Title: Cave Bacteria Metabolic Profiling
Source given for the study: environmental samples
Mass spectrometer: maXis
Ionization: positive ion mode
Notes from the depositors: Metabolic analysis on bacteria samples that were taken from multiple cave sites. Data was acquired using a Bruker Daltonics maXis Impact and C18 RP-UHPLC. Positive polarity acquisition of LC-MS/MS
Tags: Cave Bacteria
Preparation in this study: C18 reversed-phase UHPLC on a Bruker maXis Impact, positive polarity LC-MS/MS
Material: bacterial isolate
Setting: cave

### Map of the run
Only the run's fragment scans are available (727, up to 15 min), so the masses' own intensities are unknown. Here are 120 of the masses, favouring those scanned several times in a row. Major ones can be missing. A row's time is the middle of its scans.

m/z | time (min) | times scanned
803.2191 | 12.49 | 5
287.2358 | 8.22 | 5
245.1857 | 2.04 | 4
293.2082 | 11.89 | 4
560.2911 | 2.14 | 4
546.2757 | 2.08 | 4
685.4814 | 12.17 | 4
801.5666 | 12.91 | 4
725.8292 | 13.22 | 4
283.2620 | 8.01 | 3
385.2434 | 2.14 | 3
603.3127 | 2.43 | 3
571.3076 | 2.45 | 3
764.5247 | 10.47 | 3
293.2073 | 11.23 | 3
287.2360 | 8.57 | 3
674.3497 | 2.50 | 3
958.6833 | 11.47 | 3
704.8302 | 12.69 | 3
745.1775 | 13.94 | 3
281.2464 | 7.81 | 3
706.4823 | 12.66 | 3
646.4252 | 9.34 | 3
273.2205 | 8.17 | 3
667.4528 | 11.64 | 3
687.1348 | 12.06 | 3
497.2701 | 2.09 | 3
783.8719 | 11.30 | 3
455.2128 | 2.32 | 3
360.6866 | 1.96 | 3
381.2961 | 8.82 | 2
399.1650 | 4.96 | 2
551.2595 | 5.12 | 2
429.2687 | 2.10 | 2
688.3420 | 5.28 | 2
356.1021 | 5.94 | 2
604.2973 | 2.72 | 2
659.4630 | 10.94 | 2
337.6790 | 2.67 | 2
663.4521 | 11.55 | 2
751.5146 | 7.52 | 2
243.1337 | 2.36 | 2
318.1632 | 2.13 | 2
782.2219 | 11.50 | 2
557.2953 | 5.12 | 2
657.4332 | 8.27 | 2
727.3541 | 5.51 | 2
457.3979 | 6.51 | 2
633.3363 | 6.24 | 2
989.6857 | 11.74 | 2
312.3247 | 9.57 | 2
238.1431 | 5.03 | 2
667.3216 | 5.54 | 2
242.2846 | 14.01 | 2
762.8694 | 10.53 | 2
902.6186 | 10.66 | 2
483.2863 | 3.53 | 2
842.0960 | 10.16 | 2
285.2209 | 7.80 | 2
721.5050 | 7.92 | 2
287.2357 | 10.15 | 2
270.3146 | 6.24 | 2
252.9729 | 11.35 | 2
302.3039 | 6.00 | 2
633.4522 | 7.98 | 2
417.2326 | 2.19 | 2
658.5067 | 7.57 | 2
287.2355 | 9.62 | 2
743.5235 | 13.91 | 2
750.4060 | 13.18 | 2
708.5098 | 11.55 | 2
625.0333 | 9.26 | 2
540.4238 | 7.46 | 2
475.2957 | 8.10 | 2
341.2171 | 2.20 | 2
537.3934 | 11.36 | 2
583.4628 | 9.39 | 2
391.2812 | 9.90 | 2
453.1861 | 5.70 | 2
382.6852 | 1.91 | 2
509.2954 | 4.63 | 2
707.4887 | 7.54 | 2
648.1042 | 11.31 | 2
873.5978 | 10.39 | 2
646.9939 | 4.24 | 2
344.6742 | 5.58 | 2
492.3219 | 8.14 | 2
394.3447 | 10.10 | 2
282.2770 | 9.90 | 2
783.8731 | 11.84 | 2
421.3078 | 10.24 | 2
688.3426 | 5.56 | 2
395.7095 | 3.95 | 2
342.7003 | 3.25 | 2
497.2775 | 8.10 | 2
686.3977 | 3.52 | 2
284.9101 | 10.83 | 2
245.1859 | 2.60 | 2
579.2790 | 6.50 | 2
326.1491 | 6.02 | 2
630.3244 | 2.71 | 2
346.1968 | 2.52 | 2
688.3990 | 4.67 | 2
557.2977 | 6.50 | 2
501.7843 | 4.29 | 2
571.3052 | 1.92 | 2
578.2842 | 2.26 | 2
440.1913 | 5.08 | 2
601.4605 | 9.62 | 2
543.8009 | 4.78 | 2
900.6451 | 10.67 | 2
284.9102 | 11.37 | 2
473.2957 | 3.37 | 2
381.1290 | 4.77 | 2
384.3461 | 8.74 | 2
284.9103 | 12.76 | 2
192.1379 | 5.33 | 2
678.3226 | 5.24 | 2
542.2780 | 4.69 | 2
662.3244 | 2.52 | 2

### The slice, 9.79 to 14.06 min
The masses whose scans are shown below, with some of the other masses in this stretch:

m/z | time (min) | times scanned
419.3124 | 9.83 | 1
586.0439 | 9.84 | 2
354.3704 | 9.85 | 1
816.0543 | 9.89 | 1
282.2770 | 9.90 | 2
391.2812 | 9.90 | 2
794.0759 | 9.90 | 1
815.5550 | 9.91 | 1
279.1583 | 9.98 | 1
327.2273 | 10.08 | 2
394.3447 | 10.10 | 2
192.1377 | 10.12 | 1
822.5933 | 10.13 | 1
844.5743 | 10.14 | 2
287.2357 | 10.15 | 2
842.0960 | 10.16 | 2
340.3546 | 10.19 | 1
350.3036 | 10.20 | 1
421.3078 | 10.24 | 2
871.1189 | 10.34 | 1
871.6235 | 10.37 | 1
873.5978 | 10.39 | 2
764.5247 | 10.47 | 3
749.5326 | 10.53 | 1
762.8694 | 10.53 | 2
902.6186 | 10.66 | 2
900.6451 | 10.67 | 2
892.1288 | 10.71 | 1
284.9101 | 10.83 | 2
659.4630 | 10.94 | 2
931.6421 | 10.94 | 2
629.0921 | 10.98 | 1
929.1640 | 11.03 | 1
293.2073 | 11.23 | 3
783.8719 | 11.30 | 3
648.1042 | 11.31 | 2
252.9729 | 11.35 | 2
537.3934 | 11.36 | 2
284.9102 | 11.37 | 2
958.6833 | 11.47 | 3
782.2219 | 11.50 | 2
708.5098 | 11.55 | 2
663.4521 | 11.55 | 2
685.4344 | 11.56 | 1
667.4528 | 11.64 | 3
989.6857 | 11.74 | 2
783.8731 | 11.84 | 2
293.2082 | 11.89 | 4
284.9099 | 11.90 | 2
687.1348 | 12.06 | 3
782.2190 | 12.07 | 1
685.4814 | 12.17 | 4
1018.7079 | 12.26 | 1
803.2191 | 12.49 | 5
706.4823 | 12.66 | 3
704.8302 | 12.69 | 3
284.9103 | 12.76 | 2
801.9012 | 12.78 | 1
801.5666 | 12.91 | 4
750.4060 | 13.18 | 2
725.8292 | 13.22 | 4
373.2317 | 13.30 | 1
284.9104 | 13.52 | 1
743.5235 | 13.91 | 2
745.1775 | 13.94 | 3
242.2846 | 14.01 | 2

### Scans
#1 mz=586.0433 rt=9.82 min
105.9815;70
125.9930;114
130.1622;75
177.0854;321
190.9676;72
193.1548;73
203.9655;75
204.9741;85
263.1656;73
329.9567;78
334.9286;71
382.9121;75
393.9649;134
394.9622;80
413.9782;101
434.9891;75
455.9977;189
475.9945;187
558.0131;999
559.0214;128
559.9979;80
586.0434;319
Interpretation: Tentative formulas, best first: C15H23N3NaO16P2+ 0.11. Neutral losses: C2H4 to 558.0131.

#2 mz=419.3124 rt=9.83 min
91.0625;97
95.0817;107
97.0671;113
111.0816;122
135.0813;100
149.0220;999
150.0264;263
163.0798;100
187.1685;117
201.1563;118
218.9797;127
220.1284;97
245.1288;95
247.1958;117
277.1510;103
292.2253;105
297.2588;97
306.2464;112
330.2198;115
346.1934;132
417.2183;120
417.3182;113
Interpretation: Tentative composition C26H43O4+. This scan alone may not settle the call.

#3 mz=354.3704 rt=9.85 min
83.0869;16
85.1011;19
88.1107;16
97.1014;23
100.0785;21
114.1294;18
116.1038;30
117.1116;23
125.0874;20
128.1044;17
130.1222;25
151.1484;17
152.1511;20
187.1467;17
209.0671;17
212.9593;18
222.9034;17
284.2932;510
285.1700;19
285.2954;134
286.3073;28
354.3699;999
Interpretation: [M+H]+ of C23H47NO; a weak lead is amylamine-C18:0, CCCCCCCCCCCCCCCCCC(=O)NCCCCC or something close to it.
Peak assignments:
- m/z 354.3699 C23H48NO+ (precursor)
- m/z 286.3073 C18H40NO+ (C5H8 lost)
- m/z 284.2932 C18H38NO+ (C5H10 lost)
- m/z 130.1222 C7H16NO+
- m/z 97.1014 C7H13+

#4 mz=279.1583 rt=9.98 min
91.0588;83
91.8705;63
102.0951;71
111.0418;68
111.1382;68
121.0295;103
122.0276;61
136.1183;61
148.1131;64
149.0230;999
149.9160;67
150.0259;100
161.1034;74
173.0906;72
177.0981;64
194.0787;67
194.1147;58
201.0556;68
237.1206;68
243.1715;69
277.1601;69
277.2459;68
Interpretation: Likely formula C16H22O4 ([M+H]+, ion C16H23O4+). Class: Benzene and substituted derivatives.
Peak assignments:
- m/z 149.0230 C8H5O3+
- m/z 121.0295 C7H5O2+

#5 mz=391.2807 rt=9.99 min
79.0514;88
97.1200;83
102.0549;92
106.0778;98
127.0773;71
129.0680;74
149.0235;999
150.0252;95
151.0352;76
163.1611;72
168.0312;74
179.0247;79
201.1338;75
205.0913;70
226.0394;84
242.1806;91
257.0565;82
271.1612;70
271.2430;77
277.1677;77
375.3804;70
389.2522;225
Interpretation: Tentative composition C24H39O4+. This scan alone may not settle the call.
Peak assignments:
- m/z 271.2430 C20H31+
- m/z 149.0235 C8H5O3+
- m/z 127.0773 C7H11O2+

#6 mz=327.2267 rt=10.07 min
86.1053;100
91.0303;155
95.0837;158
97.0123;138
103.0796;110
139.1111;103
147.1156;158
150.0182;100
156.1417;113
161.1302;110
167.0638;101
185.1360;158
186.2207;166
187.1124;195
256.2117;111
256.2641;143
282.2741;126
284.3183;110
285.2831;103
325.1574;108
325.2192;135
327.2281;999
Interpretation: Tentative composition C20H32NaO2+. Another ion of the same compound would help confirm this.

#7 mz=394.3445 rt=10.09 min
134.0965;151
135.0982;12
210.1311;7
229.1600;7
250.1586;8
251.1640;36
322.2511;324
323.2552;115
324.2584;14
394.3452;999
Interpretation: Tentatively DODPA, CC(C)(C)CC(C)(C)c1ccc(Nc2ccc(C(C)(C)CC(C)(C)C)cc2)cc1 (C28H43N, [M+H]+). Class: Benzene and substituted derivatives.
Candidates for C28H43N [M+H]+, with the chance of each:
- DODPA, CC(C)(C)CC(C)(C)c1ccc(Nc2ccc(C(C)(C)CC(C)(C)C)cc2)cc1, p=68%
- CCCCCC(C)(C)c1ccc(Nc2ccc(C(C)(C)CCCCC)cc2)cc1, p=12%
- CCC(C)(C)C(C)(C)c1ccc(Nc2ccc(C(C)(C)C(C)(C)CC)cc2)cc1, p=4%
- not listed, p=16%
Peak assignments:
- m/z 394.3452 C28H44N+ (precursor)
- m/z 322.2511 C23H32N+ (C5H12 lost)
- m/z 134.0965 C9H12N+

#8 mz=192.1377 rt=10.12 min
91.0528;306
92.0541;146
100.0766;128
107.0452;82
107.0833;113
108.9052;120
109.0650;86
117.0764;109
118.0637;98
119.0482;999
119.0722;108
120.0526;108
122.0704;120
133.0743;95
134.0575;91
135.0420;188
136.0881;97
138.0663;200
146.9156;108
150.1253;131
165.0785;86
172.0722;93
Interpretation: Tentatively DEET, CCN(CC)C(=O)c1cccc(C)c1 (C12H17NO, [M+H]+). Class: Benzene and substituted derivatives.
Candidates for C12H17NO [M+H]+, with the chance of each:
- DEET, CCN(CC)C(=O)c1cccc(C)c1, p=56%
- N,N-diethyl-4-methylbenzamide, CCN(CC)C(=O)c1ccc(C)cc1, p=15%
- N,N-diethyl-2-methylbenzamide, CCN(CC)C(=O)c1ccccc1C, p=4%
- not listed, p=25%
Peak assignments:
- m/z 119.0482 C8H7O+ (C4H11N lost)
- m/z 118.0637 C8H8N+ (C4H10O lost)
- m/z 109.0650 C7H9O+ (C5H9N lost)
- m/z 100.0766 C5H10NO+ (C7H8 lost)
- m/z 91.0528 C7H7+

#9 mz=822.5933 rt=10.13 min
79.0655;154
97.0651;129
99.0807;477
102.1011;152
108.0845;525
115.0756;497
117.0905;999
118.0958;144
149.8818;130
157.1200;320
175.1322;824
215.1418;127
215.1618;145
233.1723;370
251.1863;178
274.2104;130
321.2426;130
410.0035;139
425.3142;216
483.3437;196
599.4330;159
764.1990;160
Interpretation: Low-mass fragments fit 102.1011 C4H12N3+.

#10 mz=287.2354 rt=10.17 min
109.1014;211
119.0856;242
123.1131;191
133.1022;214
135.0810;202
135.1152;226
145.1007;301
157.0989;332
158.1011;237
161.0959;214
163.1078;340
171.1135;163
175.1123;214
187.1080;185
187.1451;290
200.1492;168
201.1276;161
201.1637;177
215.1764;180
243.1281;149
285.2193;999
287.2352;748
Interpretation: Tentative composition C20H31O+.

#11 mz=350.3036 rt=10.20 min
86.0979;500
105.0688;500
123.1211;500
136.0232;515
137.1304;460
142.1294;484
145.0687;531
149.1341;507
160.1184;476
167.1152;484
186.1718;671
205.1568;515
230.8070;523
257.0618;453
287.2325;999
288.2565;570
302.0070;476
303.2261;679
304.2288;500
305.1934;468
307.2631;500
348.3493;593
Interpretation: Tentative composition C22H40NO2+. This scan alone may not settle the call. Much of the strong signal is not assigned to this ion.

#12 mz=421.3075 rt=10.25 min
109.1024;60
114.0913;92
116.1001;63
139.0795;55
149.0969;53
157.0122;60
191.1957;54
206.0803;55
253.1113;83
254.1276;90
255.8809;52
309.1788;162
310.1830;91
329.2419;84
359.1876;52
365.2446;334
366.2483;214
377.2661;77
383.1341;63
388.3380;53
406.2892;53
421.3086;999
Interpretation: Tentative formulas, best first: C24H41N2O4+ 0.12. Neutral losses: C4H8 to 365.2446. Low-mass fragments fit 109.1024 C8H13+.

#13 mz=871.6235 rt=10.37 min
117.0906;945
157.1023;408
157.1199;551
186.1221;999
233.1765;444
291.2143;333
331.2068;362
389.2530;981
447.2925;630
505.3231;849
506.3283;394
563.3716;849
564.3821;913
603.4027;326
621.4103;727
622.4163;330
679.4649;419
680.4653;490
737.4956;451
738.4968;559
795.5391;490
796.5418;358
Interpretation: No annotation.

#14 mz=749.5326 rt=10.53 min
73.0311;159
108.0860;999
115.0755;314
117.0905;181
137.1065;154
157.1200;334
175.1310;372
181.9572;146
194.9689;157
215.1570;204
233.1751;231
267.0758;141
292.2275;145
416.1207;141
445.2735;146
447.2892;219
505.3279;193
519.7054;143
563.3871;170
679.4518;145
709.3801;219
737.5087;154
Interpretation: Tentative composition C40H78O10P+. This scan alone may not settle the call.

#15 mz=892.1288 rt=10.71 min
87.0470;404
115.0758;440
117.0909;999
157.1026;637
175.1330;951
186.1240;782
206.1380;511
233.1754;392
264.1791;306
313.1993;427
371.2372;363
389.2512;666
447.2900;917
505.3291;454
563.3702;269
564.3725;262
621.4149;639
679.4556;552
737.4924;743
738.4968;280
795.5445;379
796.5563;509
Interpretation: Unknown.

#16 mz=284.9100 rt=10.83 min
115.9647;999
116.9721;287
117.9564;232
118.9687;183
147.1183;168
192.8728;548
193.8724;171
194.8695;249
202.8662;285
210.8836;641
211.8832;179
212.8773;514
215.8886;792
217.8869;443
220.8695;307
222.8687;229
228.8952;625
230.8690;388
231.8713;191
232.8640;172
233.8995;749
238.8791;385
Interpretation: Likely inorganic or metal-containing ion.

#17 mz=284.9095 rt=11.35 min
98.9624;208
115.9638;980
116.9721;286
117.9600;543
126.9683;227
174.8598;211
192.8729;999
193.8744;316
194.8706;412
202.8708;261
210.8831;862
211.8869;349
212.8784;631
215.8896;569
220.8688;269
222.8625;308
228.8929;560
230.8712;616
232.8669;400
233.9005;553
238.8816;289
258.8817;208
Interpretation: Likely inorganic or metal-containing ion.

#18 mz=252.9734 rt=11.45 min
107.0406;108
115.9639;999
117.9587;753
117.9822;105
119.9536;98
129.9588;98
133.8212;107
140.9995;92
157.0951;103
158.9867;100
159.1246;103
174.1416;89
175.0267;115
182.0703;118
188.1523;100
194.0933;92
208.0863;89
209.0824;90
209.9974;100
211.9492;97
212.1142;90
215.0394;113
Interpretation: Tentative formulas, best first: C9H5N2O3S2+ 0.10.

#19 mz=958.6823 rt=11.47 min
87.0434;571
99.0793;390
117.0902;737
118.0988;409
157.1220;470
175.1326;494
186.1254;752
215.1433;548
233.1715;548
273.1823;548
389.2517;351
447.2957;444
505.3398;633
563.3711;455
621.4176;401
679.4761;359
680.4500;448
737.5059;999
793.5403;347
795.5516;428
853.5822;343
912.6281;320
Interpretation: Low-mass fragments fit 118.0988 C4H12N3O+, 87.0434 C4H7O2+.

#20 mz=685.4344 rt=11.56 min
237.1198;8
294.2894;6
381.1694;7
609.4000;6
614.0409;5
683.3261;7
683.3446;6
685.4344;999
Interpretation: Tentative composition C42H63NaO4P+. Another ion of the same compound would help confirm this.

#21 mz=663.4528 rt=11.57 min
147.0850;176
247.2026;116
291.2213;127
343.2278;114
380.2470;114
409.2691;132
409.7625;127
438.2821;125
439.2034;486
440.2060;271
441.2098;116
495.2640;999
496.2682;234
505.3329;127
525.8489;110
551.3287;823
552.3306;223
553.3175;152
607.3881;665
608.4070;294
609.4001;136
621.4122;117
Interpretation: Composition C42H64O4P+; not identified further. Class: Organic phosphoric acids and derivatives.
Candidates for C42H63O4P [M+H]+, with the chance of each:
- Tris(2,4-di-tert-butylphenyl)phosphate, CC(C)(C)c1ccc(OP(=O)(Oc2ccc(C(C)(C)C)cc2C(C)(C)C)Oc2ccc(C(C)(C)C)cc2C(C)(C)C)c(C(C)(C)C)c1, p=40%
- tris(2,6-ditert-butylphenyl) phosphate, CC(C)(C)c1cccc(C(C)(C)C)c1OP(=O)(Oc1c(C(C)(C)C)cccc1C(C)(C)C)Oc1c(C(C)(C)C)cccc1C(C)(C)C, p=6%
- tris(2,5-ditert-butylphenyl) phosphate, CC(C)(C)c1ccc(C(C)(C)C)c(OP(=O)(Oc2cc(C(C)(C)C)ccc2C(C)(C)C)Oc2cc(C(C)(C)C)ccc2C(C)(C)C)c1, p=4%
- not listed, p=50%
Peak assignments:
- m/z 621.4122 C39H58O4P+ (C3H6 lost)
- m/z 609.4001 C38H58O4P+ (C4H6 lost)
- m/z 607.3881 C38H56O4P+ (C4H8 lost)
- m/z 551.3287 C34H48O4P+
- m/z 495.2640 C30H40O4P+
- m/z 439.2034 C26H32O4P+

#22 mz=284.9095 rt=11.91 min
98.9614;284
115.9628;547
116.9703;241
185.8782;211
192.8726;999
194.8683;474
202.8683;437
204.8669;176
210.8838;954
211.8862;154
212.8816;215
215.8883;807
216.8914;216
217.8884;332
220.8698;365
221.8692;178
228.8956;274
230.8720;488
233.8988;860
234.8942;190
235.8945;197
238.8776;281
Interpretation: Likely inorganic or metal-containing ion.

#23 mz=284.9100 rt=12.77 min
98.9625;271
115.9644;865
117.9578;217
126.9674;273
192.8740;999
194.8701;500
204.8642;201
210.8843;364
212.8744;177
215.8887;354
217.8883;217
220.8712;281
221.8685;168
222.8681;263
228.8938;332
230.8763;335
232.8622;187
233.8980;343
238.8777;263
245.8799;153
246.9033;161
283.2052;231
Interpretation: Likely inorganic or metal-containing ion. This scan alone may not settle the call.

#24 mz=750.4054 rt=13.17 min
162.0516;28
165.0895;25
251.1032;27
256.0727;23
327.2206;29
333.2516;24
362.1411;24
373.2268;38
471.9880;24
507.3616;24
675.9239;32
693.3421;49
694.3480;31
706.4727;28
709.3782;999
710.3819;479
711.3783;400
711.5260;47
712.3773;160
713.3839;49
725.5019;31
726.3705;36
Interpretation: Tentative formulas, best first: C39H60NO13+ 0.14.

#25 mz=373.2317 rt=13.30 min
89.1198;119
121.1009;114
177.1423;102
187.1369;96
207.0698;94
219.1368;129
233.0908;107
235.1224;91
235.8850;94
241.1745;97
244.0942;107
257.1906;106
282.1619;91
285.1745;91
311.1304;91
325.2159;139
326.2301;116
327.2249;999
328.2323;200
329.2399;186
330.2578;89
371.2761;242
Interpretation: Neutral losses: CO2 to 329.2399, CH2O2 to 327.2249.

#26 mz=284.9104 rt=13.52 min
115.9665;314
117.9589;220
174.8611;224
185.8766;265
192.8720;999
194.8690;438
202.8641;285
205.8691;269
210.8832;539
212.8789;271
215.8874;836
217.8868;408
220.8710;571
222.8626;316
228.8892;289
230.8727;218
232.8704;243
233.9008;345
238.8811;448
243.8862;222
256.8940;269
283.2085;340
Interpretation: Likely inorganic or metal-containing ion. This scan alone may not settle the call.

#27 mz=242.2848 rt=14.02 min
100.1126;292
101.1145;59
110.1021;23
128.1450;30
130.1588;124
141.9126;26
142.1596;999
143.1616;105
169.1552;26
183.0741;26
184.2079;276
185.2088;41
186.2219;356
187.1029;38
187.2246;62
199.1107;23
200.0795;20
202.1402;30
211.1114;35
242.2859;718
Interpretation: [M]+ of C16H36N: Tetrabutylammonium, CCCC[N+](CCCC)(CCCC)CCCC. Class: Organonitrogen compounds.
Candidates for C16H36N [M]+, with the chance of each:
- Tetrabutylammonium, CCCC[N+](CCCC)(CCCC)CCCC, p=94%
- not listed, p=6%
Peak assignments:
- m/z 242.2859 C16H36N+ (precursor)
- m/z 186.2219 C12H28N+ (C4H8 lost)
- m/z 184.2079 C12H26N+ (C4H10 lost)
- m/z 142.1596 C9H20N+
- m/z 130.1588 C8H20N+
- m/z 100.1126 C6H14N+

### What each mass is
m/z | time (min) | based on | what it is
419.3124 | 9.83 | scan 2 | tentatively C26H43O4+
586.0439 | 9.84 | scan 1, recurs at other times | no label (perhaps background, or a peak's tail)
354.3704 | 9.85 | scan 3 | tentatively amylamine-C18:0 or an isomer, C23H47NO [M+H]+
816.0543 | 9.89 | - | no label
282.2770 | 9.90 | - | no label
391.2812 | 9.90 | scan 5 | tentatively C24H39O4+
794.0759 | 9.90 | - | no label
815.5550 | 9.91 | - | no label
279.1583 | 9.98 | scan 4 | probably C16H22O4 [M+H]+
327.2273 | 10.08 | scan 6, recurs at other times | tentatively C20H32NaO2+ (perhaps background, or a peak's tail)
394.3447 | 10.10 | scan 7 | tentatively DODPA, C28H43N [M+H]+, usually a lab contaminant
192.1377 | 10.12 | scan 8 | tentatively DEET, C12H17NO [M+H]+
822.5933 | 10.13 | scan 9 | no label
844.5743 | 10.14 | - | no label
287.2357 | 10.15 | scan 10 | tentatively C20H31O+
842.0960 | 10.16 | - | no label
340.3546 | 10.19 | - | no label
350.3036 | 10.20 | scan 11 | tentatively C22H40NO2+ (the spectrum may be mixed)
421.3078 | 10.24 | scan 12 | no label
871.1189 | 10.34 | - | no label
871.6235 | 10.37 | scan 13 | no label
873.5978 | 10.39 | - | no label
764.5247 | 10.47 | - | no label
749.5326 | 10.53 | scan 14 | tentatively C40H78O10P+
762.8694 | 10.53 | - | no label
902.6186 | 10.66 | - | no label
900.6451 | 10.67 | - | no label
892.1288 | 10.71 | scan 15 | no label
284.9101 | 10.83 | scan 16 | probably an inorganic or metal-containing ion
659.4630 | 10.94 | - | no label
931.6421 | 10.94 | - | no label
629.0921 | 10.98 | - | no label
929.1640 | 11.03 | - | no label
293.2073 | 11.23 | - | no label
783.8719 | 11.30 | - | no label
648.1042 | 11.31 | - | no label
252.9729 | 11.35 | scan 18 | no label
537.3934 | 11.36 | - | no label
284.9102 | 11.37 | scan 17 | probably an inorganic or metal-containing ion
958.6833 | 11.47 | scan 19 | no label
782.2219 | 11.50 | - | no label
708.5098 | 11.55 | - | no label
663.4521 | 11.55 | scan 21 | C42H64O4P+
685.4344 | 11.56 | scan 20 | tentatively C42H63NaO4P+
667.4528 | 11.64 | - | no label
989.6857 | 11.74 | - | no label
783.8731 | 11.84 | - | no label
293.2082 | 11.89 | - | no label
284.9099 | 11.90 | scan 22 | probably an inorganic or metal-containing ion
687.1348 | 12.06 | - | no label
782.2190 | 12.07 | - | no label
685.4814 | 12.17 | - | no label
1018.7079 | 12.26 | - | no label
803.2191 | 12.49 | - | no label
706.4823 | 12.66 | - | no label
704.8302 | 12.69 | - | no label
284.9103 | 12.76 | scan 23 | probably an inorganic or metal-containing ion
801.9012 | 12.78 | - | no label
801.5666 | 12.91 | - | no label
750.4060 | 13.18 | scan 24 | no label
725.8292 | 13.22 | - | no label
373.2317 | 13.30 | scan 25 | no label
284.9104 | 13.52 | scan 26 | probably an inorganic or metal-containing ion
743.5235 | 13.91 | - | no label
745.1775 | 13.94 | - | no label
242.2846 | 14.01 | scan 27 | Tetrabutylammonium, C16H36N [M]+, usually a lab contaminant